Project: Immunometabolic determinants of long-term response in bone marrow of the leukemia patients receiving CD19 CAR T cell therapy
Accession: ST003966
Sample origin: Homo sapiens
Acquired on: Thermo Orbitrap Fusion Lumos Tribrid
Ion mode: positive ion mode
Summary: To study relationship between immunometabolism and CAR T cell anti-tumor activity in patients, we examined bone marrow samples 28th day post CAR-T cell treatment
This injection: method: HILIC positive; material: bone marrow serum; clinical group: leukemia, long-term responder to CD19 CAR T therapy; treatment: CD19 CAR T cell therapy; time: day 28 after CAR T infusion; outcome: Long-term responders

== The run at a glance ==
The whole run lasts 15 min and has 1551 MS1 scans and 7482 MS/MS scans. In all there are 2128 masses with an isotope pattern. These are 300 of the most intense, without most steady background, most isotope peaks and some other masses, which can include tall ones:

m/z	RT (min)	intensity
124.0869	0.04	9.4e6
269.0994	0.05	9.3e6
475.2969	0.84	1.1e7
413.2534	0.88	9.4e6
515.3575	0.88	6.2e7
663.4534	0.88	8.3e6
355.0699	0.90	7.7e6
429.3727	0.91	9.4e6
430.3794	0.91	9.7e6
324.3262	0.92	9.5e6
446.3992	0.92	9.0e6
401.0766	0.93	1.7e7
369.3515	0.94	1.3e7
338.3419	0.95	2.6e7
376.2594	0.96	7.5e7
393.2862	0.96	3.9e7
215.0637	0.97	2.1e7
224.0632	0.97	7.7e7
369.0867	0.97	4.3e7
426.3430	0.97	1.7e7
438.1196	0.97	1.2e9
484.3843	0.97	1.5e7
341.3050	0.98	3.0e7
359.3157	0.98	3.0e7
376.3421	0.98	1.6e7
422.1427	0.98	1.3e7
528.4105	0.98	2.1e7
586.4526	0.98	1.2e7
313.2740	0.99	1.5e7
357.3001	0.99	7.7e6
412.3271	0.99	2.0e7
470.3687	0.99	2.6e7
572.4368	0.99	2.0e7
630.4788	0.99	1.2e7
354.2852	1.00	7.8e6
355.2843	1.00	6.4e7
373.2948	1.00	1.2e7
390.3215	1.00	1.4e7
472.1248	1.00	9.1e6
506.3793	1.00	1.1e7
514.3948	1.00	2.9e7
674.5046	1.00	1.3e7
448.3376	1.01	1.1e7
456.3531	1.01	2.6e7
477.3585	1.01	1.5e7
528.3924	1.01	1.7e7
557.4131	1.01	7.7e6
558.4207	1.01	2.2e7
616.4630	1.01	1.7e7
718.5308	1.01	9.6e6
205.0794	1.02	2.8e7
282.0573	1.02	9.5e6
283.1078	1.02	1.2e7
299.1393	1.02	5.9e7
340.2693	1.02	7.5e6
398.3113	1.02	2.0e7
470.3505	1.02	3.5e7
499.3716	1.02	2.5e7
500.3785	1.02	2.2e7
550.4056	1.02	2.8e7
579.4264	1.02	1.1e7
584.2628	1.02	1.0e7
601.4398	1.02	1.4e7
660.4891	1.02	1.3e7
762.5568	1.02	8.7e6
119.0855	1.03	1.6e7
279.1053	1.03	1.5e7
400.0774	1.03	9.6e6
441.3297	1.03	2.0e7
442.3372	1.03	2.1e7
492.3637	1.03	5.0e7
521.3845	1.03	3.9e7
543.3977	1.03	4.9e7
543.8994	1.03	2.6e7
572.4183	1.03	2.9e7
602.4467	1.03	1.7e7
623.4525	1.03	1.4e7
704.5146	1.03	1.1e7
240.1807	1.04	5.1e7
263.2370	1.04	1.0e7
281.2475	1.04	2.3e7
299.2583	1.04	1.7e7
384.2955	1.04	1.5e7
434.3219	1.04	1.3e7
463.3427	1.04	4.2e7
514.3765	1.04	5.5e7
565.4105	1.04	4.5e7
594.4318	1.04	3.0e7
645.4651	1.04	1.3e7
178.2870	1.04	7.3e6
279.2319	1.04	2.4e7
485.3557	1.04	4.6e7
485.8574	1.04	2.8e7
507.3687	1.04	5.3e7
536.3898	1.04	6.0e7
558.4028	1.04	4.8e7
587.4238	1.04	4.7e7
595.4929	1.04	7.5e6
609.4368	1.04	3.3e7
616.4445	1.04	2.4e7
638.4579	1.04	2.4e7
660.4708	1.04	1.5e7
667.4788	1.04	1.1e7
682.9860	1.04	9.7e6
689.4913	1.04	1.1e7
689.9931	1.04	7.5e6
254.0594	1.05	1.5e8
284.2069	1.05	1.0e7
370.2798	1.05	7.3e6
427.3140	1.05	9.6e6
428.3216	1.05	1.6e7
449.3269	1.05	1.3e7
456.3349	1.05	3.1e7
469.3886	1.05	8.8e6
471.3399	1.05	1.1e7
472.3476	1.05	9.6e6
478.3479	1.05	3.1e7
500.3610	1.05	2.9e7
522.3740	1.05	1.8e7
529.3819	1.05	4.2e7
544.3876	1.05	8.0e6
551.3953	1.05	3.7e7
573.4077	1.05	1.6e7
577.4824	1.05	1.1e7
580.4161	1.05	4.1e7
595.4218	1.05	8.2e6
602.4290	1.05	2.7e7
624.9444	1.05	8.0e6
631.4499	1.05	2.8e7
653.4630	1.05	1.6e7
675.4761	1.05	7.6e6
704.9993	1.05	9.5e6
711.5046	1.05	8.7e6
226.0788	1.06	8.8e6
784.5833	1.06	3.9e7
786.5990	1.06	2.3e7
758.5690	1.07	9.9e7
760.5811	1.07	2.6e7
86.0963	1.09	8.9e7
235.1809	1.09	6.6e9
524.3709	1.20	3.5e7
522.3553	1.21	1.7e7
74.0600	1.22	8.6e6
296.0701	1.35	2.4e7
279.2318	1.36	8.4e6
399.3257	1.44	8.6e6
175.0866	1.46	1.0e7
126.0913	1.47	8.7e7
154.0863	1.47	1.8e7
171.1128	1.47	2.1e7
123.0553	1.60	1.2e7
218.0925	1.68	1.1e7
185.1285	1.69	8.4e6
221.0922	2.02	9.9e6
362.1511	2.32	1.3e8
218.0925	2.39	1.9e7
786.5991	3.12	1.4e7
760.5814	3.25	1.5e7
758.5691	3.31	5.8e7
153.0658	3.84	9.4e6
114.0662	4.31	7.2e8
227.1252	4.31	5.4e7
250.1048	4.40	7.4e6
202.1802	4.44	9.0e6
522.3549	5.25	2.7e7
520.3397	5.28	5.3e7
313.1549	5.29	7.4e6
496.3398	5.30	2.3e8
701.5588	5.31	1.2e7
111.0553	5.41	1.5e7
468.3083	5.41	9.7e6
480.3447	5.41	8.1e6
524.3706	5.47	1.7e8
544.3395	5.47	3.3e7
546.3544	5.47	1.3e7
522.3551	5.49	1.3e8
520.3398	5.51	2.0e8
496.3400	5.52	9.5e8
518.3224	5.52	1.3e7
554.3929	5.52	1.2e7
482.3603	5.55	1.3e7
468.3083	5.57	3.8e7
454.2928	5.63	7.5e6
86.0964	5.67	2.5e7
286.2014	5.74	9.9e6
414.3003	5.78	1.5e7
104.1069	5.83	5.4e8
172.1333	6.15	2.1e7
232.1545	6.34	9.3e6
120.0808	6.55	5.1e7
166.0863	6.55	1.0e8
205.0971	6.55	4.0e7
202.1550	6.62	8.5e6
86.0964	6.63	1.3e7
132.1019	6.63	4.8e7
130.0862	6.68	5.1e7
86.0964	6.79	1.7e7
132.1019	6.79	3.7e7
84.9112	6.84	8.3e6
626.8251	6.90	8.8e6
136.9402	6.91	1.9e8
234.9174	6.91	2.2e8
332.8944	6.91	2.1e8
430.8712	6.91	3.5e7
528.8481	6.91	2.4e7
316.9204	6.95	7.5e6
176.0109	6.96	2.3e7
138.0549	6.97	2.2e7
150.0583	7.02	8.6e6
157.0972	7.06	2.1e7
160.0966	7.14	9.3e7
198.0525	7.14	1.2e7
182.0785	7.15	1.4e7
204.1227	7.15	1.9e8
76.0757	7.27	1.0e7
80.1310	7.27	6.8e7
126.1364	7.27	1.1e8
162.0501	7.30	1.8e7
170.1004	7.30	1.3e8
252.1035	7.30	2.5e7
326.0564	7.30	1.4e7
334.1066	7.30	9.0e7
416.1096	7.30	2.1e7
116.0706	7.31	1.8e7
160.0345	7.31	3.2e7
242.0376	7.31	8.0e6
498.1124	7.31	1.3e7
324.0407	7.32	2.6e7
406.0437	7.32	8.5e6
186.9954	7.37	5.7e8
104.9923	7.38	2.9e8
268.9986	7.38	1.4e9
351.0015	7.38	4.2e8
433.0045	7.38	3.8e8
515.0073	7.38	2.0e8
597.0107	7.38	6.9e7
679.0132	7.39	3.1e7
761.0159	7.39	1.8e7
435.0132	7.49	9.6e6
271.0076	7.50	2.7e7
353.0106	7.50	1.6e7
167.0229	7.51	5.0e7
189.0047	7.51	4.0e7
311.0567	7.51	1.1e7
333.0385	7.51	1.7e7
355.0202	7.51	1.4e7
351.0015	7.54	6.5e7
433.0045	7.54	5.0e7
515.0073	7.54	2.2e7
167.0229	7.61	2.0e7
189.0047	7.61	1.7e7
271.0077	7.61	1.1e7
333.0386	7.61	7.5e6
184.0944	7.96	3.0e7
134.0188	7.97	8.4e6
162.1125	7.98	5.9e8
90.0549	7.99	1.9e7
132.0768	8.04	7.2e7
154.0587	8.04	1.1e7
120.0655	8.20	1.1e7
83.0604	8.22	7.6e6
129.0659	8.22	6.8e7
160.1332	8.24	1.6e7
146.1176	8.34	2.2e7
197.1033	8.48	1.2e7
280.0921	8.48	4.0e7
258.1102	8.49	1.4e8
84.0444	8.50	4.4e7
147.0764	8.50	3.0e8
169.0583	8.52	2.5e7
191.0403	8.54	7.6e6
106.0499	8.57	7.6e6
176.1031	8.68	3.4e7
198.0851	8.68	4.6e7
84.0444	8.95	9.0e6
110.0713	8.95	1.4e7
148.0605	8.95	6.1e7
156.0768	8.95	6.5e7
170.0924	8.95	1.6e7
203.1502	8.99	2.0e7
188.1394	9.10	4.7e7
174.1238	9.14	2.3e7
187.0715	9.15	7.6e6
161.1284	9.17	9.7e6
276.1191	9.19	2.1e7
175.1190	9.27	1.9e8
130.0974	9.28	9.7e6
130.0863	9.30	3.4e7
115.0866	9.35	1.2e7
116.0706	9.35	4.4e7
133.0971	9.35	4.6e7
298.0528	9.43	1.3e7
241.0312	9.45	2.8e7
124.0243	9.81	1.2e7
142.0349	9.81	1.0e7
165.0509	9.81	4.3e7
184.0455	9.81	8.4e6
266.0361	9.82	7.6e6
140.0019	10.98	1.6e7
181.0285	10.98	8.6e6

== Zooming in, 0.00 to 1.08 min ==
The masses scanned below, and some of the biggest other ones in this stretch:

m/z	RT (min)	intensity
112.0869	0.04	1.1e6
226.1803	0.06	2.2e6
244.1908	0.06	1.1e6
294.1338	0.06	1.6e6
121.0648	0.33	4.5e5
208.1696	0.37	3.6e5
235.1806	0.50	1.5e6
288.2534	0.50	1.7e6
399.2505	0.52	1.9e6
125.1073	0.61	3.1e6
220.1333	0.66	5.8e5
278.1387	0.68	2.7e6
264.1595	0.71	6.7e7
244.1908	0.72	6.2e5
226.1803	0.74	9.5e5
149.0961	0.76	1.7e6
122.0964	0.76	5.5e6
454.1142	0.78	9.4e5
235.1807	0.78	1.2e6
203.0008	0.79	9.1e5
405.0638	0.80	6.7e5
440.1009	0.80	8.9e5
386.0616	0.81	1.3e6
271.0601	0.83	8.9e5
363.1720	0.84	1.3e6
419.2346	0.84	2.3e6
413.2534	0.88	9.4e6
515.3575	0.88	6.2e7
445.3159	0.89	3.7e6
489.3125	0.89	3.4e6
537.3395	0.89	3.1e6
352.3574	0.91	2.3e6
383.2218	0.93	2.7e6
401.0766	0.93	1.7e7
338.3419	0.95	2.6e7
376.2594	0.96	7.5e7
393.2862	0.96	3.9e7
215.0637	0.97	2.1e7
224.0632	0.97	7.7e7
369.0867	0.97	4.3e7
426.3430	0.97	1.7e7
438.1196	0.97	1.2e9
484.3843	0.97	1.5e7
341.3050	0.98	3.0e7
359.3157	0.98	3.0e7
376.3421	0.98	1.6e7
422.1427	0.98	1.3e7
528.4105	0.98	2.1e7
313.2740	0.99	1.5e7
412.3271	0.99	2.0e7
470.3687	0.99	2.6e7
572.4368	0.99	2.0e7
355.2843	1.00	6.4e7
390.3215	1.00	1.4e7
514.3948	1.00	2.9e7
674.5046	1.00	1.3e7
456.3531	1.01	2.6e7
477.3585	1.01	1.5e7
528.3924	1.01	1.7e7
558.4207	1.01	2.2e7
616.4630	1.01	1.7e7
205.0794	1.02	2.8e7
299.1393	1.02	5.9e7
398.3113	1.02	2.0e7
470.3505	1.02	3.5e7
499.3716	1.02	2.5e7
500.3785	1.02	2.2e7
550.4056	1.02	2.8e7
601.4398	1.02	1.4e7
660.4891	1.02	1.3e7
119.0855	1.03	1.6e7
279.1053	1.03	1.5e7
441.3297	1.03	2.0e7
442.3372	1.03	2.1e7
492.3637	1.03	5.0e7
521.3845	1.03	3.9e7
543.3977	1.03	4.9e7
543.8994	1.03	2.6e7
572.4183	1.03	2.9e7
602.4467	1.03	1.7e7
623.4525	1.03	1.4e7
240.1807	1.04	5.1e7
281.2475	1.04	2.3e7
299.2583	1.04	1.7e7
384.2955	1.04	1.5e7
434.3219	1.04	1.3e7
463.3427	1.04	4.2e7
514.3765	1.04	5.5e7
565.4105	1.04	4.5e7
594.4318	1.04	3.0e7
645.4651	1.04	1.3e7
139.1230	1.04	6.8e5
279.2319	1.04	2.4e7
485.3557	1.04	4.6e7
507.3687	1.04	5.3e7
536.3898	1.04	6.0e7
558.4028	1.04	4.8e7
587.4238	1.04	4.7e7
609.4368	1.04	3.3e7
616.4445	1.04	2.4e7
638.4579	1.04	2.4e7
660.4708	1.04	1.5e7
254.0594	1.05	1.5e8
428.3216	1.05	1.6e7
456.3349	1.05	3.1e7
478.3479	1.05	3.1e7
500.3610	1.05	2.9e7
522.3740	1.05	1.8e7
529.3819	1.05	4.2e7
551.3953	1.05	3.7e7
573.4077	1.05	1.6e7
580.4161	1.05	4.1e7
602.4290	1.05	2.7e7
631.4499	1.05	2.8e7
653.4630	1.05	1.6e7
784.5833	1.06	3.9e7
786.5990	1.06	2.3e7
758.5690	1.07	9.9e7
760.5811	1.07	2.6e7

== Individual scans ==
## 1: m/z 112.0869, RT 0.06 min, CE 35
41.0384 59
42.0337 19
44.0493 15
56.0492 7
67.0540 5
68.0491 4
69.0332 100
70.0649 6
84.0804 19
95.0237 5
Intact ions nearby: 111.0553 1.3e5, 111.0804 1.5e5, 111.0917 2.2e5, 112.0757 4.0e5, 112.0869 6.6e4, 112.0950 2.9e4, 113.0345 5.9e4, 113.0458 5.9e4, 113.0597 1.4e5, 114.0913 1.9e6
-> The ion is C5H10N3+. The spectrum may be mixed.

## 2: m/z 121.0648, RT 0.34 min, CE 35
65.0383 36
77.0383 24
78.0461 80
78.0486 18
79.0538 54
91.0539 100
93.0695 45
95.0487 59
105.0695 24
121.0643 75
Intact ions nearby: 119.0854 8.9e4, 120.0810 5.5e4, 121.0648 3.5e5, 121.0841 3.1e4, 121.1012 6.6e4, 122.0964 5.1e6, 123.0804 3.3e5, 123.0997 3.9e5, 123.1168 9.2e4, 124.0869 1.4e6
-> The ion is C8H9O+.
Annotated peaks:
65.0383 C5H5+ (C3H4O lost)
77.0383 C6H5+ (C2H4O lost)
78.0461 C6H6+•
79.0538 C6H7+ (C2H2O lost)
91.0539 C7H7+ (CH2O lost)
93.0695 C7H9+ (CO lost)
95.0487 C6H7O+ (C2H2 lost)
121.0643 C8H9O+ precursor

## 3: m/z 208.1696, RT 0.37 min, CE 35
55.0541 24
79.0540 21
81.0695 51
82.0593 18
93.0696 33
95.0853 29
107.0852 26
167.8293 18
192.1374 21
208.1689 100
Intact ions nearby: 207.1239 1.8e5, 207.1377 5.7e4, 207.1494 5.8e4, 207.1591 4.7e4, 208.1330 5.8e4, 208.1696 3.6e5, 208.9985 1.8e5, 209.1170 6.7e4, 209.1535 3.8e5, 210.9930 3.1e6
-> The ion is C13H22NO+.
Annotated peaks:
55.0541 C4H7+ (C9H15NO lost)
79.0540 C6H7+ (C7H15NO lost)
81.0695 C6H9+ (C7H13NO lost)
93.0696 C7H9+ (C6H13NO lost)
95.0853 C7H11+ (C6H11NO lost)
107.0852 C8H11+ (C5H11NO lost)
192.1374 C12H18NO+ (CH4 lost)
208.1689 C13H22NO+ precursor
Possible structures for C13H21NO [M+H]+ (probability):
N-[1-(1-adamantyl)ethyl]formamide, CC(NC=O)C12CC3CC(CC(C3)C1)C2 5%
N-(3-methyl-1-adamantyl)acetamide, CC(=O)NC12CC3CC(CC(C)(C3)C1)C2 5%
C=C(C)C1CCC(C)=C1CCC(C)=NO 3%
something else 87%

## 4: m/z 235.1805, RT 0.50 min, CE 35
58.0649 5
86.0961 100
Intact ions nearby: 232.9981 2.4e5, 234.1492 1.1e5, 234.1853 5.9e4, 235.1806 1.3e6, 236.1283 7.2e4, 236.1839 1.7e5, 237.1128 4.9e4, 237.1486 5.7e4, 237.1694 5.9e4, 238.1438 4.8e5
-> Likely formula C14H22N2O ([M+H]+, ion C14H23N2O+).
Annotated peaks:
58.0649 C3H8N+ (C11H15NO lost)
86.0961 C5H12N+ (C9H11NO lost)

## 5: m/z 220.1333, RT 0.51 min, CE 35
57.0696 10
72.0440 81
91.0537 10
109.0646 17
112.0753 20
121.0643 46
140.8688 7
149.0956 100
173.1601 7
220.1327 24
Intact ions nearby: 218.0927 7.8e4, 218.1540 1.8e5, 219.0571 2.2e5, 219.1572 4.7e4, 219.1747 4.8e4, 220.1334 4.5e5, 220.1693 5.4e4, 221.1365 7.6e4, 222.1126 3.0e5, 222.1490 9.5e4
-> The ion is C13H18NO2+.
Annotated peaks:
57.0696 C4H9+ (C9H9NO2 lost)
72.0440 C3H6NO+ (C10H12O lost)
91.0537 C7H7+ (C6H11NO2 lost)
109.0646 C7H9O+ (C6H9NO lost)
112.0753 C6H10NO+ (C7H8O lost)
121.0643 C8H9O+ (C5H9NO lost)
149.0956 C10H13O+ (C3H5NO lost)
220.1327 C13H18NO2+ precursor

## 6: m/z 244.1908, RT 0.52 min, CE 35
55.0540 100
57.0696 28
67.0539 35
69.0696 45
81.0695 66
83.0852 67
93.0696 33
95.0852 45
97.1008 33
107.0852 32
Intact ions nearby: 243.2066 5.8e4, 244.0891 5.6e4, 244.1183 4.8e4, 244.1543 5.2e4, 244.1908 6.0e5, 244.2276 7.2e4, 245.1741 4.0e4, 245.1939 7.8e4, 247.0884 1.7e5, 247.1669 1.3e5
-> Likely formula C13H25NO3 ([M+H]+, ion C13H26NO3+).
Annotated peaks:
55.0540 C4H7+ (C9H19NO3 lost)
57.0696 C4H9+ (C9H17NO3 lost)
67.0539 C5H7+ (C8H19NO3 lost)
69.0696 C5H9+ (C8H17NO3 lost)
81.0695 C6H9+ (C7H17NO3 lost)
83.0852 C6H11+ (C7H15NO3 lost)
93.0696 C7H9+
95.0852 C7H11+ (C6H15NO3 lost)
97.1008 C7H13+ (C6H13NO3 lost)
107.0852 C8H11+

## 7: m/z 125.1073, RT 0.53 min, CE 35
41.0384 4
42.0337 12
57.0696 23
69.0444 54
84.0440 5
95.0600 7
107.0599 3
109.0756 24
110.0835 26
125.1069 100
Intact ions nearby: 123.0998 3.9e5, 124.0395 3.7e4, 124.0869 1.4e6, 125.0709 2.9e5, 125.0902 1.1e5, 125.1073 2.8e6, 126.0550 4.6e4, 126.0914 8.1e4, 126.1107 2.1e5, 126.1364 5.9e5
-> The ion is C7H13N2+.
Annotated peaks:
41.0384 C3H5+ (C4H8N2 lost)
42.0337 C2H4N+ (C5H9N lost)
57.0696 C4H9+ (C3H4N2 lost)
69.0444 C3H5N2+ (C4H8 lost)
95.0600 C5H7N2+ (C2H6 lost)
109.0756 C6H9N2+ (CH4 lost)
125.1069 C7H13N2+ precursor

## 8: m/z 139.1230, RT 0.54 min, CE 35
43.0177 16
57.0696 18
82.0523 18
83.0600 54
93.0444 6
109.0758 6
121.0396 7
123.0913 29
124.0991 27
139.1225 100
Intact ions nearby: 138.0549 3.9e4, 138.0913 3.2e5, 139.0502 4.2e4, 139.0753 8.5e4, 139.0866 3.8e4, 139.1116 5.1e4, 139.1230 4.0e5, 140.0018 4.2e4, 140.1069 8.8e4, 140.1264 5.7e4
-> The ion is C8H15N2+.
Annotated peaks:
57.0696 C4H9+ (C4H6N2 lost)
83.0600 C4H7N2+ (C4H8 lost)
109.0758 C6H9N2+ (C2H6 lost)
123.0913 C7H11N2+ (CH4 lost)
139.1225 C8H15N2+ precursor

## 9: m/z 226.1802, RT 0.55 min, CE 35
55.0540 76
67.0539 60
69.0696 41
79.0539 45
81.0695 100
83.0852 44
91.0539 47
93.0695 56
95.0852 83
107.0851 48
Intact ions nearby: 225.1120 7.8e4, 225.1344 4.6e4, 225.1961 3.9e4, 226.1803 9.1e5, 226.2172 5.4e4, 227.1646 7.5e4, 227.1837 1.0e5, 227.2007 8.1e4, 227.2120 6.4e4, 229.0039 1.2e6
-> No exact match. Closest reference: FA 13:1;O2 ([M+H-H2O]+ 227.1642), shifted by -0.9840 (+HN -O). That gives C13H24NO2+. Likely change: O replaced by NH (such as acid to amide). Treat the relationship as a lead only.
Annotated peaks:
55.0540 C4H7+ (C9H17NO2 lost)
67.0539 C5H7+ (C8H17NO2 lost)
69.0696 C5H9+ (C8H15NO2 lost)
79.0539 C6H7+ (C7H17NO2 lost)
81.0695 C6H9+ (C7H15NO2 lost)
83.0852 C6H11+ (C7H13NO2 lost)
93.0695 C7H9+ (C6H15NO2 lost)
95.0852 C7H11+ (C6H13NO2 lost)
107.0851 C8H11+ (C5H13NO2 lost)

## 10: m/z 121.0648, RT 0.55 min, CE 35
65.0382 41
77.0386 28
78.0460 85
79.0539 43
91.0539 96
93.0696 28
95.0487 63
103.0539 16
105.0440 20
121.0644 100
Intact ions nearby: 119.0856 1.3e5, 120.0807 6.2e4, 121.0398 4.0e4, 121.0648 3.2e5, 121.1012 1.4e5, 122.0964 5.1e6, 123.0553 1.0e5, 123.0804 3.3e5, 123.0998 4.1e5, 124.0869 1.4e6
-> The ion is C8H9O+.
Annotated peaks:
65.0382 C5H5+ (C3H4O lost)
77.0386 C6H5+ (C2H4O lost)
78.0460 C6H6+•
79.0539 C6H7+ (C2H2O lost)
91.0539 C7H7+ (CH2O lost)
93.0696 C7H9+ (CO lost)
95.0487 C6H7O+ (C2H2 lost)
103.0539 C8H7+ (H2O lost)
121.0644 C8H9O+ precursor

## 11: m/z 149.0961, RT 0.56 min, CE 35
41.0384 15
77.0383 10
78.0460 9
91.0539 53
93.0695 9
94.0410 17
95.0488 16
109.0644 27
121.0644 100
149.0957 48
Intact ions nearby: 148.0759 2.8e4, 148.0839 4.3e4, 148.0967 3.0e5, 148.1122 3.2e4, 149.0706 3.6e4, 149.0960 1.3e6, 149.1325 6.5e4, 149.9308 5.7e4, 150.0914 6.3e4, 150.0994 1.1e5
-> The ion is C10H13O+.
Annotated peaks:
41.0384 C3H5+ (C7H8O lost)
77.0383 C6H5+ (C4H8O lost)
91.0539 C7H7+ (C3H6O lost)
93.0695 C7H9+ (C3H4O lost)
94.0410 C6H6O+•
95.0488 C6H7O+ (C4H6 lost)
109.0644 C7H9O+ (C3H4 lost)
121.0644 C8H9O+ (C2H4 lost)
149.0957 C10H13O+ precursor

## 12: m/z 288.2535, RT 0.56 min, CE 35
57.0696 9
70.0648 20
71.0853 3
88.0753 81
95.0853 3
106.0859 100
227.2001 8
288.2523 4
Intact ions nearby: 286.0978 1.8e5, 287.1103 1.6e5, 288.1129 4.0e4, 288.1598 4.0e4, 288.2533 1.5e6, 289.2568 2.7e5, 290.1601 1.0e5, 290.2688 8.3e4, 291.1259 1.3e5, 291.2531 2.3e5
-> Putatively Lauryl diethanolamide (C16H33NO3, [M+H]+): C(CCCCCCCCC)CC(=O)N(CCO)CCO Branching and double-bond position are not determined by this spectrum.
Annotated peaks:
57.0696 C4H9+
70.0648 C4H8N+
71.0853 C5H11+
88.0753 C4H10NO+
95.0853 C7H11+
106.0859 C4H12NO2+ (C12H22O lost)
227.2001 C14H27O2+ (C2H7NO lost)
288.2523 C16H34NO3+ precursor

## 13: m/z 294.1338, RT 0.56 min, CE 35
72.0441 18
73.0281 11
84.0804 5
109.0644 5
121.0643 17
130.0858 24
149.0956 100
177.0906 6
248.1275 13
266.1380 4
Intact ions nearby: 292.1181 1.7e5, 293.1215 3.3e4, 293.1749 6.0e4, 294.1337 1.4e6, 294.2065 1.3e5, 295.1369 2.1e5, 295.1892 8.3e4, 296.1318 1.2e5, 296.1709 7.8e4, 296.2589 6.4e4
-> Likely formula C15H19NO5 ([M+H]+, ion C15H20NO5+).
Annotated peaks:
72.0441 C3H6NO+
73.0281 C3H5O2+
84.0804 C5H10N+
109.0644 C7H9O+ (C8H11NO4 lost)
121.0643 C8H9O+ (C7H11NO4 lost)
130.0858 C6H12NO2+ (C9H8O3 lost)
149.0956 C10H13O+ (C5H7NO4 lost)
177.0906 C11H13O2+ (C4H7NO3 lost)
248.1275 C14H18NO3+ (CH2O2 lost)
266.1380 C14H20NO4+ (CO lost)

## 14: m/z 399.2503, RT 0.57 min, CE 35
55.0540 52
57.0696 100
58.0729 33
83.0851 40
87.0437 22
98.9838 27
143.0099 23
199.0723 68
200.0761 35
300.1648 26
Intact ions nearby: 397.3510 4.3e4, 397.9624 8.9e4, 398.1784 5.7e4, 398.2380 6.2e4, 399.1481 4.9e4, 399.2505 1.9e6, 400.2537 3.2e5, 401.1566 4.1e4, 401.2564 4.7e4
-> Formula C18H39O7P, ion [M+H]+. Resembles Tri(butoxyethyl)phosphate (C(CCC)OCCOP(=O)(OCCOCCCC)OCCOCCCC) but not peak for peak; possibly an isomer.
Annotated peaks:
55.0540 C4H7+
57.0696 C4H9+
83.0851 C6H11+
98.9838 H4O4P+
143.0099 C2H8O5P+
199.0723 C6H16O5P+

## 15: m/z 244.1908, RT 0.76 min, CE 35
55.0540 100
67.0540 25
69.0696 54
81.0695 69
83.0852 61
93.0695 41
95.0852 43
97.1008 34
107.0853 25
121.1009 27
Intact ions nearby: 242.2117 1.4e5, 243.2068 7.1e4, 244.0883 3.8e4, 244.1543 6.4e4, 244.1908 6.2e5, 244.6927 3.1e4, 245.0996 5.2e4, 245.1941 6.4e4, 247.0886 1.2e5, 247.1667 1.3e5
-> Likely formula C13H25NO3 ([M+H]+, ion C13H26NO3+).
Annotated peaks:
55.0540 C4H7+ (C9H19NO3 lost)
67.0540 C5H7+ (C8H19NO3 lost)
69.0696 C5H9+ (C8H17NO3 lost)
81.0695 C6H9+ (C7H17NO3 lost)
83.0852 C6H11+ (C7H15NO3 lost)
93.0695 C7H9+
95.0852 C7H11+ (C6H15NO3 lost)
97.1008 C7H13+ (C6H13NO3 lost)
107.0853 C8H11+
121.1009 C9H13+

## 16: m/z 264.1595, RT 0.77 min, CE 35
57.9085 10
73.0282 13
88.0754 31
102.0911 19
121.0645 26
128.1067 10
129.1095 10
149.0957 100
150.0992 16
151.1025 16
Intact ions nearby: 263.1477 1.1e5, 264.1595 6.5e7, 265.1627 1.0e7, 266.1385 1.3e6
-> Likely formula C15H21NO3 ([M+H]+, ion C15H22NO3+).
Annotated peaks:
73.0282 C3H5O2+ (C12H17NO lost)
88.0754 C4H10NO+ (C11H12O2 lost)
102.0911 C5H12NO+ (C10H10O2 lost)
121.0645 C8H9O+ (C7H13NO2 lost)
128.1067 C7H14NO+ (C8H8O2 lost)
149.0957 C10H13O+ (C5H9NO2 lost)
Possible structures for C15H21NO3 [M+H]+ (probability):
2-(4-methoxyphenyl)-2-methyl-1-morpholin-4-ylpropan-1-one, COc1ccc(C(C)(C)C(=O)N2CCOCC2)cc1 6%
1-(4-methoxyphenyl)-2-methyl-2-morpholin-4-ylpropan-1-one, COc1ccc(C(=O)C(C)(C)N2CCOCC2)cc1 4%
2-(2-methoxyphenyl)-2-methyl-1-morpholin-4-ylpropan-1-one, COc1ccccc1C(C)(C)C(=O)N1CCOCC1 3%
something else 87%

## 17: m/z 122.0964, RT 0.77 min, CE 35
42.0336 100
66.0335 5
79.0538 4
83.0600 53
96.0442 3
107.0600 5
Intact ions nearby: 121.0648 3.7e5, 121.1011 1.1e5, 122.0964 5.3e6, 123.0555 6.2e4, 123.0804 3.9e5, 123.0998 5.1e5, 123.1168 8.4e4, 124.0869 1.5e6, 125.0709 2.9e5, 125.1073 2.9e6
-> Likely formula C8H11N ([M+H]+, ion C8H12N+).
Annotated peaks:
42.0336 C2H4N+ (C6H8 lost)
66.0335 C4H4N+ (C4H8 lost)
Possible structures for C8H11N [M+H]+ (probability):
Phenethylamine, NCCc1ccccc1 9%
2,6-Xylidine, Cc1cccc(C)c1N 4%
something else 87%

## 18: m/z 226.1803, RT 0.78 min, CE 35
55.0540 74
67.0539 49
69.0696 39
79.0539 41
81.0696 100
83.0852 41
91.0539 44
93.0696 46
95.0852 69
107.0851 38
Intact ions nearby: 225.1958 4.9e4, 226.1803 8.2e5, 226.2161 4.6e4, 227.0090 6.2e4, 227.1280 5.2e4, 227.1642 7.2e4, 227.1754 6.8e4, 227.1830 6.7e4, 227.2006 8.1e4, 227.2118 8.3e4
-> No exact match. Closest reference: FA 13:1;O2 ([M+H-H2O]+ 227.1642), shifted by -0.9840 (+HN -O). Ion formula C13H24NO2+. The scaffold is a hypothesis.
Annotated peaks:
55.0540 C4H7+ (C9H17NO2 lost)
67.0539 C5H7+ (C8H17NO2 lost)
69.0696 C5H9+ (C8H15NO2 lost)
79.0539 C6H7+ (C7H17NO2 lost)
81.0696 C6H9+ (C7H15NO2 lost)
83.0852 C6H11+ (C7H13NO2 lost)
93.0696 C7H9+ (C6H15NO2 lost)
95.0852 C7H11+ (C6H13NO2 lost)
107.0851 C8H11+ (C5H13NO2 lost)

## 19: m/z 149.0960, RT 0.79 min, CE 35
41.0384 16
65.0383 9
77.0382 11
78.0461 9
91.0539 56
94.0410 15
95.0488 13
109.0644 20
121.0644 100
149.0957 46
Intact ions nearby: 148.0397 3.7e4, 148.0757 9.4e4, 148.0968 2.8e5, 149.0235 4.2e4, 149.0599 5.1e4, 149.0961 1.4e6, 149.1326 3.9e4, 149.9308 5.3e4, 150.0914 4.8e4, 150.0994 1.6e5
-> The ion is C10H13O+.
Annotated peaks:
41.0384 C3H5+ (C7H8O lost)
65.0383 C5H5+ (C5H8O lost)
77.0382 C6H5+ (C4H8O lost)
91.0539 C7H7+ (C3H6O lost)
94.0410 C6H6O+•
95.0488 C6H7O+ (C4H6 lost)
109.0644 C7H9O+ (C3H4 lost)
121.0644 C8H9O+ (C2H4 lost)
149.0957 C10H13O+ precursor

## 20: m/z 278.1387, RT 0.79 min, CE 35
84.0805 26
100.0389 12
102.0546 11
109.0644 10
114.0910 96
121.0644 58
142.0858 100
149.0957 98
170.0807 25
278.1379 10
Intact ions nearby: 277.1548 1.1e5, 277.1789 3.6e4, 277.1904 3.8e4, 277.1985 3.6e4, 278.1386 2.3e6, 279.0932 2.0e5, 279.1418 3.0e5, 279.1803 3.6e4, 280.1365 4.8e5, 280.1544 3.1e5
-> The ion is C15H20NO4+. Likely class: Carboxylic acids and derivatives.
Annotated peaks:
84.0805 C5H10N+ (C10H10O4 lost)
100.0389 C4H6NO2+ (C11H14O2 lost)
102.0546 C4H8NO2+ (C11H12O2 lost)
109.0644 C7H9O+ (C8H11NO3 lost)
114.0910 C6H12NO+ (C9H8O3 lost)
121.0644 C8H9O+ (C7H11NO3 lost)
142.0858 C7H12NO2+ (C8H8O2 lost)
149.0957 C10H13O+ (C5H7NO3 lost)
170.0807 C8H12NO3+ (C7H8O lost)
278.1379 C15H20NO4+ precursor

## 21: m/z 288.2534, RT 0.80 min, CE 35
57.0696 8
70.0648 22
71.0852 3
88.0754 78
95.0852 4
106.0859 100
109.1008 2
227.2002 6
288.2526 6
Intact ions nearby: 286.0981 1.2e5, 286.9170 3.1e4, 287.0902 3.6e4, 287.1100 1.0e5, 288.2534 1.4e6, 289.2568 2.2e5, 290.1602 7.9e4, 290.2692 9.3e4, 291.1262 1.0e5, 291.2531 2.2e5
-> [M+H]+, C16H33NO3, CCCCCCCCCCCC(=O)N(CCO)CCO, Lauryl diethanolamide [level 2] Chain isomers are possible.
Annotated peaks:
57.0696 C4H9+
70.0648 C4H8N+
71.0852 C5H11+
88.0754 C4H10NO+
95.0852 C7H11+
106.0859 C4H12NO2+ (C12H22O lost)
109.1008 C8H13+
227.2002 C14H27O2+ (C2H7NO lost)
288.2526 C16H34NO3+ precursor

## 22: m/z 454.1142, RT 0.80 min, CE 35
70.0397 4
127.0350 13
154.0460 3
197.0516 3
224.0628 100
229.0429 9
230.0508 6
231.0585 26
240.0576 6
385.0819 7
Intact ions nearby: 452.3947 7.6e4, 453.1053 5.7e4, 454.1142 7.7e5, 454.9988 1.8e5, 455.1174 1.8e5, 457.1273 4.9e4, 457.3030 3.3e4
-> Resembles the [M+H]+ spectrum of Isavuconazole (CC(c1nc(-c2ccc(C#N)cc2)cs1)C(O)(Cn1cncn1)c1cc(F)ccc1F, m/z 438.1195); the precursor differs by +O. Formula C22H17F2N5O2S, [M+H]+. The link is tentative.
Annotated peaks:
127.0350 C7H5F2+
154.0460 C8H6F2N+
197.0516 C9H7F2N2O+
224.0628 C10H8F2N3O+

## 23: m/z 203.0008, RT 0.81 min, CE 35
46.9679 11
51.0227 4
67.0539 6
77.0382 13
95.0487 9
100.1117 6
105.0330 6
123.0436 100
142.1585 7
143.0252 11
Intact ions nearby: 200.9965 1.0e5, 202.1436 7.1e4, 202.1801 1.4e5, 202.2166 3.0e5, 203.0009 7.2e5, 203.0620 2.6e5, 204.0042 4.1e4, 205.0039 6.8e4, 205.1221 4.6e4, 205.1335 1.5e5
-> Losses from the precursor: SO3 to 123.0436. Tentative formulas, best first: C7H7O5S+ 0.94. If C7H7O5S+: assigned ions: 123.0436 C7H7O2+, 105.0330 C7H5O+, 95.0487 C6H7O+, 77.0382 C6H5+, 67.0539 C5H7+.

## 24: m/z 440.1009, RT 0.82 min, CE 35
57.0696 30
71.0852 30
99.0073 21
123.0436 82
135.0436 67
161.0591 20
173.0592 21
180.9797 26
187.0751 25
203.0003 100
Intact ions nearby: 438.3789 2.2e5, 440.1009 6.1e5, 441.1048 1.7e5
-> Likely formula C19H18O9S ([M+NH4]+, ion C19H22NO9S+).
Annotated peaks:
57.0696 C4H9+
71.0852 C5H11+
99.0073 C4H3O3+
123.0436 C7H7O2+
135.0436 C8H7O2+
161.0591 C10H9O2+
173.0592 C11H9O2+
180.9797 C4H5O6S+
187.0751 C12H11O2+
203.0003 C7H7O5S+
Possible structures for C19H18O9S [M+NH4]+ (probability):
O=S(=O)(O)Oc1ccc(C2OCC3C(c4ccc5c(c4)OCO5)OCC23)cc1O (in silico) 6%
O=S(=O)(O)Oc1cc(C2OCC3C(c4ccc5c(c4)OCO5)OCC23)ccc1O (in silico) 5%
something else 89%

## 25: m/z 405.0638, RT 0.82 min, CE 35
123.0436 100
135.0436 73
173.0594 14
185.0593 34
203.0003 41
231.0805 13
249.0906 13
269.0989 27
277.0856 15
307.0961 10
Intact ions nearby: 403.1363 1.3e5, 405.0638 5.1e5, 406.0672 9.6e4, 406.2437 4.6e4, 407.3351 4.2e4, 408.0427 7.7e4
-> Elutes with scan 24, and together they fit one molecule, C19H18O9S, as [M+NH4]+ there and [M+H-H2O]+ here. Without that clue: Tentative formulas, best first: C19H17O8S+ 0.52. If right, neutral C19H16O8S, [M+H]+. If C19H17O8S+: peaks explained: 307.0961 C19H15O4+, 277.0856 C18H13O3+, 249.0906 C17H13O2+, 231.0805 C17H11O+, 203.0003 C7H7O5S+, 185.0593 C12H9O2+, 173.0594 C11H9O2+, 135.0436 C8H7O2+, 123.0436 C7H7O2+.

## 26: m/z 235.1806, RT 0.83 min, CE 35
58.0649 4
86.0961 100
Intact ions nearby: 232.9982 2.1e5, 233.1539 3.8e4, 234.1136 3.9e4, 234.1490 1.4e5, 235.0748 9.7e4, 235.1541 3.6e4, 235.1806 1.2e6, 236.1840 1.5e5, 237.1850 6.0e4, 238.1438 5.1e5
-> Likely formula C14H22N2O ([M+H]+, ion C14H23N2O+).
Annotated peaks:
86.0961 C5H12N+ (C9H11NO lost)

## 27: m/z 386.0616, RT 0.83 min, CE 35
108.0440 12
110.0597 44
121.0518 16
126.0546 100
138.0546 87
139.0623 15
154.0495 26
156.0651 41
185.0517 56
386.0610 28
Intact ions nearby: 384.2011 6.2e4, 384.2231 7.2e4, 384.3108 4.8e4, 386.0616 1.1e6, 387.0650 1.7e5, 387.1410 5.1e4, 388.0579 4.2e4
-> Likely formula C15H13F2N3O5S ([M+H]+, ion C15H14F2N3O5S+).
Annotated peaks:
108.0440 C6H6NO+
110.0597 C6H8NO+
121.0518 C7H7NO+•
126.0546 C6H8NO2+
138.0546 C7H8NO2+
139.0623 C7H9NO2+•
185.0517 C8H7F2N2O+
386.0610 C15H14F2N3O5S+ precursor
Possible structures for C15H13F2N3O5S [M+H]+ (probability):
COc1c(CS(=O)(=O)c2nc3ccc(OC(F)F)cc3[nH]2)[nH]ccc1=O (in silico) 18%
something else 82%

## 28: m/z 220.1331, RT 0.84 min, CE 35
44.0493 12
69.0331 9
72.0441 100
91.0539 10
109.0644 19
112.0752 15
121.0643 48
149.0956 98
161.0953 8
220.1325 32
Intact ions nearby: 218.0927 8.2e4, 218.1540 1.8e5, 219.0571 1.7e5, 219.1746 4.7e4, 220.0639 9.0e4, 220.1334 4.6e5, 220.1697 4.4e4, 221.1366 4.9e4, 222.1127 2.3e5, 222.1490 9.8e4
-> The ion is C13H18NO2+.
Annotated peaks:
44.0493 C2H6N+ (C11H12O2 lost)
69.0331 C4H5O+ (C9H13NO lost)
72.0441 C3H6NO+ (C10H12O lost)
91.0539 C7H7+ (C6H11NO2 lost)
109.0644 C7H9O+ (C6H9NO lost)
112.0752 C6H10NO+ (C7H8O lost)
121.0643 C8H9O+ (C5H9NO lost)
149.0956 C10H13O+ (C3H5NO lost)
161.0953 C11H13O+ (C2H5NO lost)
220.1325 C13H18NO2+ precursor

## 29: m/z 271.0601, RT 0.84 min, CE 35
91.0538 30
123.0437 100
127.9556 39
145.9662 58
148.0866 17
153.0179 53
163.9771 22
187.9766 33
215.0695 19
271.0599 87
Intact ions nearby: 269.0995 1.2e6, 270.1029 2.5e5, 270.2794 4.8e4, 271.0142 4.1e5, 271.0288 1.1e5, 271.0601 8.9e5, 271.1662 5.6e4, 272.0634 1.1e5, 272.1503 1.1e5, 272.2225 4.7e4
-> The ion is C15H11O5+.
Annotated peaks:
91.0538 C7H7+ (C8H4O5 lost)
123.0437 C7H7O2+ (C8H4O3 lost)
153.0179 C7H5O4+ (C8H6O lost)
215.0695 C13H11O3+ (C2O2 lost)
271.0599 C15H11O5+ precursor

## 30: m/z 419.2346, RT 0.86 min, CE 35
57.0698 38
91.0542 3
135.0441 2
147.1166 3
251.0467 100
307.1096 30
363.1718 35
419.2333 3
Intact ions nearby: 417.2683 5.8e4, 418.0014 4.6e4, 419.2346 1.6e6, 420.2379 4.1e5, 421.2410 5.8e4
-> The ion is C24H36O4P+. May be an in-source fragment.
Annotated peaks:
57.0698 C4H9+
251.0467 C12H12O4P+ (C12H24 lost)
363.1718 C20H28O4P+ (C4H8 lost)
419.2333 C24H36O4P+ precursor

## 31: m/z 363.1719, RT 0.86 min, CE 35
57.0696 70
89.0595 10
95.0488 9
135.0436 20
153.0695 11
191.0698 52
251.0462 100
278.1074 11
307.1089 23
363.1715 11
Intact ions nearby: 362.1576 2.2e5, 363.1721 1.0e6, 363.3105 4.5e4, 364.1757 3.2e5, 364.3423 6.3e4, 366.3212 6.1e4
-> Elutes with scan 30, whose fragments include this mass, so it may be a piece broken off in the ion source. From this scan alone: The ion is C20H28O4P+. May be an in-source fragment.
Annotated peaks:
57.0696 C4H9+
95.0488 C6H7O+
153.0695 C12H9+
251.0462 C12H12O4P+ (C8H16 lost)
307.1089 C16H20O4P+ (C4H8 lost)
363.1715 C20H28O4P+ precursor

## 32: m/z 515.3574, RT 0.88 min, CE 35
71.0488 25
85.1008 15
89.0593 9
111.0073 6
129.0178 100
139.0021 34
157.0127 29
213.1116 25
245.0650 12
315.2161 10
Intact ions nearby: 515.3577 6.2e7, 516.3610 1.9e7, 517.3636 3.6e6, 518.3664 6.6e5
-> [M+H]+ of Butyryl trihexyl citrate (C28H50O8); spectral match. CCCCCCOC(=O)CC(CC(=O)OCCCCCC)(OC(=O)CCC)C(=O)OCCCCCC.
Annotated peaks:
71.0488 C4H7O+ (piece *C(=O)CCC)
85.1008 C6H13+ (piece *CCCCCC)
111.0073 C5H3O3+
129.0178 C5H5O4+
157.0127 C6H5O5+
213.1116 C11H17O4+
245.0650 C10H13O7+
315.2161 C17H31O5+

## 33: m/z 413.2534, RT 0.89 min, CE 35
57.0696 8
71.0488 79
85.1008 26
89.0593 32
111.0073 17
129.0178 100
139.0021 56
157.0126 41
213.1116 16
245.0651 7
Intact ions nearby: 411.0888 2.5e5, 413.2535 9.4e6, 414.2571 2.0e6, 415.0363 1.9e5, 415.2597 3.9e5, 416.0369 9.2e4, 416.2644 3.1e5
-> Ion formula probably C22H37O7+.
Annotated peaks:
57.0696 C4H9+
71.0488 C4H7O+
85.1008 C6H13+
89.0593 C4H9O2+
111.0073 C5H3O3+
129.0178 C5H5O4+
157.0126 C6H5O5+
213.1116 C11H17O4+
245.0651 C10H13O7+ (C12H24 lost)

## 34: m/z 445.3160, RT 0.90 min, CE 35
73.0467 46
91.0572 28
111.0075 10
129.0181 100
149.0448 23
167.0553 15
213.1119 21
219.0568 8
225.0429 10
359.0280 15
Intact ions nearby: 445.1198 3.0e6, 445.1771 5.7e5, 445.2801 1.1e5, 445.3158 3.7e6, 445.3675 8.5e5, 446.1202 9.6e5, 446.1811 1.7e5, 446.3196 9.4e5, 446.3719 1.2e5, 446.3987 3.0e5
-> The ion is C24H45O7+. Likely class: Carboxylic acids and derivatives.
Annotated peaks:
111.0075 C5H3O3+
129.0181 C5H5O4+
149.0448 C5H9O5+
167.0553 C5H11O6+
213.1119 C11H17O4+
Possible structures for C24H44O7 [M+H]+ (probability):
trihexyl 2-hydroxypropane-1,2,3-tricarboxylate, CCCCCCOC(=O)CC(O)(CC(=O)OCCCCCC)C(=O)OCCCCCC 23%
Stearyl citrate, CCCCCCCCCCCCCCCCCCOC(=O)CC(O)(CC(=O)O)C(=O)O 10%
something else 67%

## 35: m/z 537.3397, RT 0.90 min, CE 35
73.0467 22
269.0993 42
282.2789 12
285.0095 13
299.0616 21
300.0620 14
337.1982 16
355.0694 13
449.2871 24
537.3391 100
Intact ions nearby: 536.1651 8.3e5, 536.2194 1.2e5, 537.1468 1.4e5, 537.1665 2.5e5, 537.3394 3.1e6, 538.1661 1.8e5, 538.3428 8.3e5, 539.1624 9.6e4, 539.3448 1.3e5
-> Appears at about the same time as scan 32, and together they fit one molecule, C28H50O8, as [M+H]+ there and [M+Na]+ here. Going by this scan only: Not annotated.

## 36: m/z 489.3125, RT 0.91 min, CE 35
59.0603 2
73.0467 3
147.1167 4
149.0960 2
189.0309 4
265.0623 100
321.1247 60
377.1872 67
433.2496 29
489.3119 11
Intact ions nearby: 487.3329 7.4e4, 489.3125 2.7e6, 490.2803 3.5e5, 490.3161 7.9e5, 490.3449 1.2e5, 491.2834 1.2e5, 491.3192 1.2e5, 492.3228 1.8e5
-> Likely formula C29H45O4P ([M+H]+, ion C29H46O4P+).
Annotated peaks:
189.0309 C7H10O4P+
265.0623 C13H14O4P+
321.1247 C17H22O4P+ (C12H24 lost)
377.1872 C21H30O4P+ (C8H16 lost)
433.2496 C25H38O4P+ (C4H8 lost)
489.3119 C29H46O4P+ precursor

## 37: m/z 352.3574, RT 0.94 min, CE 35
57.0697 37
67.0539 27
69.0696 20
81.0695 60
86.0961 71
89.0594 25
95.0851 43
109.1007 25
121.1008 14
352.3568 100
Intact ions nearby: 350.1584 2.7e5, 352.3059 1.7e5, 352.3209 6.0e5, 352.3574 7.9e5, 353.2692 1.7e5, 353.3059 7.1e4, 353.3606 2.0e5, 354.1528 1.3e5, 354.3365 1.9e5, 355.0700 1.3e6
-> Ion formula probably C23H46NO+.
Annotated peaks:
57.0697 C4H9+
67.0539 C5H7+
69.0696 C5H9+
81.0695 C6H9+
86.0961 C5H12N+
95.0851 C7H11+
109.1007 C8H13+
121.1008 C9H13+
352.3568 C23H46NO+ precursor

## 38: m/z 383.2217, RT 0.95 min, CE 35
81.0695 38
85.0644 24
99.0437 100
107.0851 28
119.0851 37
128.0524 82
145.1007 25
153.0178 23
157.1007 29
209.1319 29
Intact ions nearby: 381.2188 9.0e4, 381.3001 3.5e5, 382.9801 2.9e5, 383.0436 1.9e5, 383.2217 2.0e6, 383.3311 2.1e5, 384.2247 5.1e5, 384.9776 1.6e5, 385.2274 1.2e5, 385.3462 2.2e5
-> Ion formula probably C24H31O4+.
Annotated peaks:
81.0695 C6H9+
85.0644 C5H9O+
99.0437 C5H7O2+
107.0851 C8H11+
119.0851 C9H11+
145.1007 C11H13+
153.0178 C7H5O4+
157.1007 C12H13+
209.1319 C16H17+ (C8H14O4 lost)

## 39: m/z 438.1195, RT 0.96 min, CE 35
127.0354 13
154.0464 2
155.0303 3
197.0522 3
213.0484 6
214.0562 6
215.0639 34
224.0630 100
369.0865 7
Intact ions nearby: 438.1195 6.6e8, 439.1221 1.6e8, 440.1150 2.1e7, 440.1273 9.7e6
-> C22H17F2N5OS, seen as [M+H]+. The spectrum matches Isavuconazole, CC(c1nc(-c2ccc(C#N)cc2)cs1)C(O)(Cn1cncn1)c1cc(F)ccc1F (MSI level 2). The isomer Ravuconazole (CC(c1nc(-c2ccc(C#N)cc2)cs1)C(O)(Cn1cncn1)c1ccc(F)cc1F) fits about as well.
Annotated peaks:
127.0354 C7H5F2+
154.0464 C8H6F2N+
155.0303 C8H5F2O+
197.0522 C9H7F2N2O+
213.0484 C9H10FN2OS+
224.0630 C10H8F2N3O+
369.0865 C20H15F2N2OS+ (C2H3N3 lost)

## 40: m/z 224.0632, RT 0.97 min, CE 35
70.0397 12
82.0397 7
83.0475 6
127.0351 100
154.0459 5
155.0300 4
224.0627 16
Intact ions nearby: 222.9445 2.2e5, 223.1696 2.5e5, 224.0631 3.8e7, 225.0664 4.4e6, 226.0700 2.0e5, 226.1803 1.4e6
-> Comes out with scan 39, whose fragments include this mass, so it may be a piece formed before the scan. From this scan alone: The ion is C10H8F2N3O+. May be an in-source fragment.
Annotated peaks:
82.0397 C3H4N3+ (C7H4F2O lost)
127.0351 C7H5F2+ (C3H3N3O lost)
154.0459 C8H6F2N+ (C2H2N2O lost)
155.0300 C8H5F2O+ (C2H3N3 lost)
224.0627 C10H8F2N3O+ precursor

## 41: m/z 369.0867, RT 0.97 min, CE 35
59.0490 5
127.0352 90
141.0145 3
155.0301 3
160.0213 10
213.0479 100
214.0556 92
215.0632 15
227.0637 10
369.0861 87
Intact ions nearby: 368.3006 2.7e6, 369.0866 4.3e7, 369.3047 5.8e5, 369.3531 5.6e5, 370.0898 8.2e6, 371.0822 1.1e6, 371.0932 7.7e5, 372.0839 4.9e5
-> C20H15F2N2OS+ fits the precursor's mass; [M+H]+ of C20H14F2N2OS. Structure not assigned.
Annotated peaks:
59.0490 C3H7O+
127.0352 C7H5F2+
369.0861 C20H15F2N2OS+ precursor

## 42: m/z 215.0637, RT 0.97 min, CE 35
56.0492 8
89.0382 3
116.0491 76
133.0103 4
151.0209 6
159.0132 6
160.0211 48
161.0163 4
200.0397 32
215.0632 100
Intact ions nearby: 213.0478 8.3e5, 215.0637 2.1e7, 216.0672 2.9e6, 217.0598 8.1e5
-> Elutes with scan 39, whose fragments include this mass, so it may be a piece formed before the scan. Without that clue: The ion is C12H11N2S+. May be an in-source fragment.
Annotated peaks:
56.0492 C3H6N+ (C9H5NS lost)
116.0491 C8H6N+ (C4H5NS lost)
133.0103 C8H5S+ (C4H6N2 lost)
160.0211 C9H6NS+ (C3H5N lost)
161.0163 C8H5N2S+ (C4H6 lost)
200.0397 C11H8N2S+•
215.0632 C12H11N2S+ precursor

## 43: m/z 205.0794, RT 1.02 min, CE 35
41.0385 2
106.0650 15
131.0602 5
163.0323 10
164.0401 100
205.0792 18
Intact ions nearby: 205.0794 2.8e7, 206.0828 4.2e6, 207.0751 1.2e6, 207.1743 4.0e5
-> Likely formula C11H12N2S ([M+H]+, ion C11H13N2S+).
Annotated peaks:
106.0650 C7H8N+ (C4H5NS lost)
131.0602 C8H7N2+ (C3H6S lost)
163.0323 C8H7N2S+ (C3H6 lost)
164.0401 C8H8N2S+•
205.0792 C11H13N2S+ precursor
Possible structures for C11H12N2S [M+H]+ (probability):
6-methyl-2-prop-2-enylsulfanyl-1H-benzimidazole, C=CCSc1nc2ccc(C)cc2[nH]1 21%
4-methyl-2-prop-2-enylsulfanyl-1H-benzimidazole, C=CCSc1nc2c(C)cccc2[nH]1 4%
something else 75%

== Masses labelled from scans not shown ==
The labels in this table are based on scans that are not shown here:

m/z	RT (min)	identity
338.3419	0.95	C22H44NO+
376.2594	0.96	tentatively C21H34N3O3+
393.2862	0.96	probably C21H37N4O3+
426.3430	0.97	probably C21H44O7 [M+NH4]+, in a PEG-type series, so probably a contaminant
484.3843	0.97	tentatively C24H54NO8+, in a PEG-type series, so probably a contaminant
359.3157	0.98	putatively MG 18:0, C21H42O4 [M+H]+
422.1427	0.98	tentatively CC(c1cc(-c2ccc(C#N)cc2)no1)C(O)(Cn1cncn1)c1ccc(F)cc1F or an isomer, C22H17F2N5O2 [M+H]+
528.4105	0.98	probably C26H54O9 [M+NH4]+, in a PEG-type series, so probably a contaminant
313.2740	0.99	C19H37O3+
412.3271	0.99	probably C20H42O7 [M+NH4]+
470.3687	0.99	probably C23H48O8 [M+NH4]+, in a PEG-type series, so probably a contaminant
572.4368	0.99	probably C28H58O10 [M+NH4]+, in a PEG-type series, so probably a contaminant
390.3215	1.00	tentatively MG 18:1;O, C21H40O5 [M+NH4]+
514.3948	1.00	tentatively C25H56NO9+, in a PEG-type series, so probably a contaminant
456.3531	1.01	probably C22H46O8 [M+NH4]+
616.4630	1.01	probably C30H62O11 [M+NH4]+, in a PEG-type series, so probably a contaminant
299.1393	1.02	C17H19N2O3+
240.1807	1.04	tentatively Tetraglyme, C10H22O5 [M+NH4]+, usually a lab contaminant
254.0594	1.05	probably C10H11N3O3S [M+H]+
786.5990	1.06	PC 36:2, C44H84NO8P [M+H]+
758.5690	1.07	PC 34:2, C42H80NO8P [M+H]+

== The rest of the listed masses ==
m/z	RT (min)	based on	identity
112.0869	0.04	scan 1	probably C5H10N3+ (the spectrum may be mixed)
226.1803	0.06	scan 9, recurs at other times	C13H24NO2+ (perhaps background, or a peak's tail)
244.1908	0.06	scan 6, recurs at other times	probably C13H25NO3 [M+H]+ (perhaps background, or a peak's tail)
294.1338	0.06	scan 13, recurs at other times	probably C15H19NO5 [M+H]+ (perhaps background, or a peak's tail)
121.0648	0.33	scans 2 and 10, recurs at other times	C8H9O+ (perhaps background, or a peak's tail)
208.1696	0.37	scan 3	C13H22NO+
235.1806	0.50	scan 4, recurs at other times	probably C14H22N2O [M+H]+ (perhaps background, or a peak's tail)
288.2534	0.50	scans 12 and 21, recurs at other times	putatively Lauryl diethanolamide or an isomer, C16H33NO3 [M+H]+, usually a lab contaminant (perhaps background, or a peak's tail)
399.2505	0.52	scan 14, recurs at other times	tentatively Tri(butoxyethyl)phosphate or an isomer, C18H39O7P [M+H]+, usually a lab contaminant (perhaps background, or a peak's tail)
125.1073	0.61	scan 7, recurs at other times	C7H13N2+ (perhaps background, or a peak's tail)
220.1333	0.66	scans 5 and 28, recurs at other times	C13H18NO2+ (perhaps background, or a peak's tail)
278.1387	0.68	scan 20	C15H20NO4+
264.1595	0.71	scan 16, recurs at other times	probably C15H21NO3 [M+H]+ (perhaps background, or a peak's tail)
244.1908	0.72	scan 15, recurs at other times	probably C13H25NO3 [M+H]+ (perhaps background, or a peak's tail)
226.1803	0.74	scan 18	C13H24NO2+
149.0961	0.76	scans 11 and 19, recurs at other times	C10H13O+ (perhaps background, or a peak's tail)
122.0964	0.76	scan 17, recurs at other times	probably C8H11N [M+H]+ (perhaps background, or a peak's tail)
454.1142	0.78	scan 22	probably C22H17F2N5O2S [M+H]+
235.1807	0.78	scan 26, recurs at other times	probably C14H22N2O [M+H]+ (perhaps background, or a peak's tail)
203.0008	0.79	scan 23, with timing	probably an in-source fragment of the molecule that gives 440.1009 (C19H18O9S)
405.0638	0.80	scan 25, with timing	probably [M+H-H2O]+ of the molecule that gives 440.1009 (C19H18O9S)
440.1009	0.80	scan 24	probably C19H18O9S [M+NH4]+
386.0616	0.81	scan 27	probably C15H13F2N3O5S [M+H]+
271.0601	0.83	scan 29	C15H11O5+
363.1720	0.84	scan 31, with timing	C20H28O4P+, probably an in-source fragment of the molecule that gives 419.2346 (C24H36O4P+)
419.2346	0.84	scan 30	C24H36O4P+
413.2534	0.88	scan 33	tentatively C22H37O7+
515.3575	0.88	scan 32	putatively Butyryl trihexyl citrate, C28H50O8 [M+H]+, usually a lab contaminant
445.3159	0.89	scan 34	C24H45O7+
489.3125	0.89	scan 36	probably C29H45O4P [M+H]+
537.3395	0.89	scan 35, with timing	probably [M+Na]+ of the molecule that gives 515.3575 (putatively Butyryl trihexyl citrate), usually a lab contaminant
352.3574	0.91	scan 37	tentatively C23H46NO+
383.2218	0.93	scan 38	tentatively C24H31O4+
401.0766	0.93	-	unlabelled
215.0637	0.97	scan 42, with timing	C12H11N2S+, probably an in-source fragment of the molecule that gives 438.1196 (putatively Isavuconazole or an isomer)
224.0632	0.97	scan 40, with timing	C10H8F2N3O+, probably an in-source fragment of the molecule that gives 438.1196 (putatively Isavuconazole or an isomer)
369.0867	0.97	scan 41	probably C20H14F2N2OS [M+H]+
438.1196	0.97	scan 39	putatively Isavuconazole or an isomer, C22H17F2N5OS [M+H]+
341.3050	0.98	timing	probably [M+H-H2O]+ of the molecule that gives 359.3157 (putatively MG 18:0)
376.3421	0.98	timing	probably [M+NH4]+ of the molecule that gives 359.3157 (putatively MG 18:0)
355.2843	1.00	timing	probably [M+H-H2O]+ of the molecule that gives 390.3215 (tentatively MG 18:1;O)
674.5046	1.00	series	likely a PEG-type polymer or detergent, one of a series 44.026 Da apart in neutral mass
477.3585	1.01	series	likely a PEG-type polymer or detergent, one of a series 44.026 Da apart in neutral mass
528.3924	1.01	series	likely a PEG-type polymer or detergent, one of a series 44.026 Da apart in neutral mass
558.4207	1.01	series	likely a PEG-type polymer or detergent, one of a series 44.026 Da apart in neutral mass
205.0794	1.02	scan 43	probably C11H12N2S [M+H]+
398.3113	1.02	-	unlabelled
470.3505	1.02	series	likely a PEG-type polymer or detergent, one of a series 44.026 Da apart in neutral mass
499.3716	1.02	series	likely a PEG-type polymer or detergent, one of a series 44.026 Da apart in neutral mass
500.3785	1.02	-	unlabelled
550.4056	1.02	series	likely a PEG-type polymer or detergent, one of a series 44.026 Da apart in neutral mass
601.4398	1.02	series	likely a PEG-type polymer or detergent, one of a series 44.026 Da apart in neutral mass
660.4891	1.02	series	likely a PEG-type polymer or detergent, one of a series 44.026 Da apart in neutral mass
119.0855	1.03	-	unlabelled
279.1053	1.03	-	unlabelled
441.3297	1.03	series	likely a PEG-type polymer or detergent, one of a series 44.026 Da apart in neutral mass
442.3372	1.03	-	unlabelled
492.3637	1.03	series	likely a PEG-type polymer or detergent, one of a series 44.026 Da apart in neutral mass
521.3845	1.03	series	likely a PEG-type polymer or detergent, one of a series 44.026 Da apart in neutral mass
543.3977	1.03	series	likely a PEG-type polymer or detergent, one of a series 44.026 Da apart in neutral mass
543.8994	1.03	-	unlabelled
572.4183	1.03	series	likely a PEG-type polymer or detergent, one of a series 44.026 Da apart in neutral mass
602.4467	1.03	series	likely a PEG-type polymer or detergent, one of a series 44.026 Da apart in neutral mass
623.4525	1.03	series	likely a PEG-type polymer or detergent, one of a series 44.026 Da apart in neutral mass
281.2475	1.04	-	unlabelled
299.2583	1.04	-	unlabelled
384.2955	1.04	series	likely a PEG-type polymer or detergent, one of a series 44.026 Da apart in neutral mass
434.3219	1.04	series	likely a PEG-type polymer or detergent, one of a series 44.026 Da apart in neutral mass
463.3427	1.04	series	likely a PEG-type polymer or detergent, one of a series 44.026 Da apart in neutral mass
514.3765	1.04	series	likely a PEG-type polymer or detergent, one of a series 44.026 Da apart in neutral mass
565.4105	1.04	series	likely a PEG-type polymer or detergent, one of a series 44.026 Da apart in neutral mass
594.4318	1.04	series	likely a PEG-type polymer or detergent, one of a series 44.026 Da apart in neutral mass
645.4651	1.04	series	likely a PEG-type polymer or detergent, one of a series 44.026 Da apart in neutral mass
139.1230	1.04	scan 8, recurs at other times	C8H15N2+ (perhaps background, or a peak's tail)
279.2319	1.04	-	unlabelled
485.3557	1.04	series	likely a PEG-type polymer or detergent, one of a series 44.026 Da apart in neutral mass
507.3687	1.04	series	likely a PEG-type polymer or detergent, one of a series 44.026 Da apart in neutral mass
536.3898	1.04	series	likely a PEG-type polymer or detergent, one of a series 44.026 Da apart in neutral mass
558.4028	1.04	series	likely a PEG-type polymer or detergent, one of a series 44.026 Da apart in neutral mass
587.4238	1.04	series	likely a PEG-type polymer or detergent, one of a series 44.026 Da apart in neutral mass
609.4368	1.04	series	likely a PEG-type polymer or detergent, one of a series 44.026 Da apart in neutral mass
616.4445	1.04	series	likely a PEG-type polymer or detergent, one of a series 44.026 Da apart in neutral mass
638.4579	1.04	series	likely a PEG-type polymer or detergent, one of a series 44.026 Da apart in neutral mass
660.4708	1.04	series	likely a PEG-type polymer or detergent, one of a series 44.026 Da apart in neutral mass
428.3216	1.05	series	likely a PEG-type polymer or detergent, one of a series 44.026 Da apart in neutral mass
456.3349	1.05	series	likely a PEG-type polymer or detergent, one of a series 44.026 Da apart in neutral mass
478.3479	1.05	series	likely a PEG-type polymer or detergent, one of a series 44.026 Da apart in neutral mass
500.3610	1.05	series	likely a PEG-type polymer or detergent, one of a series 44.026 Da apart in neutral mass
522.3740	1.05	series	likely a PEG-type polymer or detergent, one of a series 44.026 Da apart in neutral mass
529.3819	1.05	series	likely a PEG-type polymer or detergent, one of a series 44.026 Da apart in neutral mass
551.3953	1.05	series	likely a PEG-type polymer or detergent, one of a series 44.026 Da apart in neutral mass
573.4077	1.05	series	likely a PEG-type polymer or detergent, one of a series 44.026 Da apart in neutral mass
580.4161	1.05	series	likely a PEG-type polymer or detergent, one of a series 44.026 Da apart in neutral mass
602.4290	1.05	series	likely a PEG-type polymer or detergent, one of a series 44.026 Da apart in neutral mass
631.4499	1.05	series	likely a PEG-type polymer or detergent, one of a series 44.026 Da apart in neutral mass
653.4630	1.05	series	likely a PEG-type polymer or detergent, one of a series 44.026 Da apart in neutral mass
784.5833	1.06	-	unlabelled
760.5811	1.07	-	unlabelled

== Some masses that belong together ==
- At 0.80 min, 3 masses probably come from one molecule, C19H18O9S: 440.1009 [M+NH4]+, 405.0638 [M+H-H2O]+ and 203.0008 fragment.
- At 0.88 min, 2 masses probably come from one molecule, putatively Butyryl trihexyl citrate (C28H50O8), usually a lab contaminant: 515.3575 [M+H]+ and 537.3395 [M+Na]+.
- At 0.97 min, 3 masses probably come from one molecule, putatively Isavuconazole or an isomer (C22H17F2N5OS): 438.1196 [M+H]+, 215.0637 fragment and 224.0632 fragment.
- At 0.98 min, 3 masses probably come from one molecule, putatively MG 18:0 (C21H42O4): 359.3157 [M+H]+, 376.3421 [M+NH4]+ and 341.3050 [M+H-H2O]+.
- At 1.00 min, 2 masses probably come from one molecule, tentatively MG 18:1;O (C21H40O5): 390.3215 [M+NH4]+ and 355.2843 [M+H-H2O]+.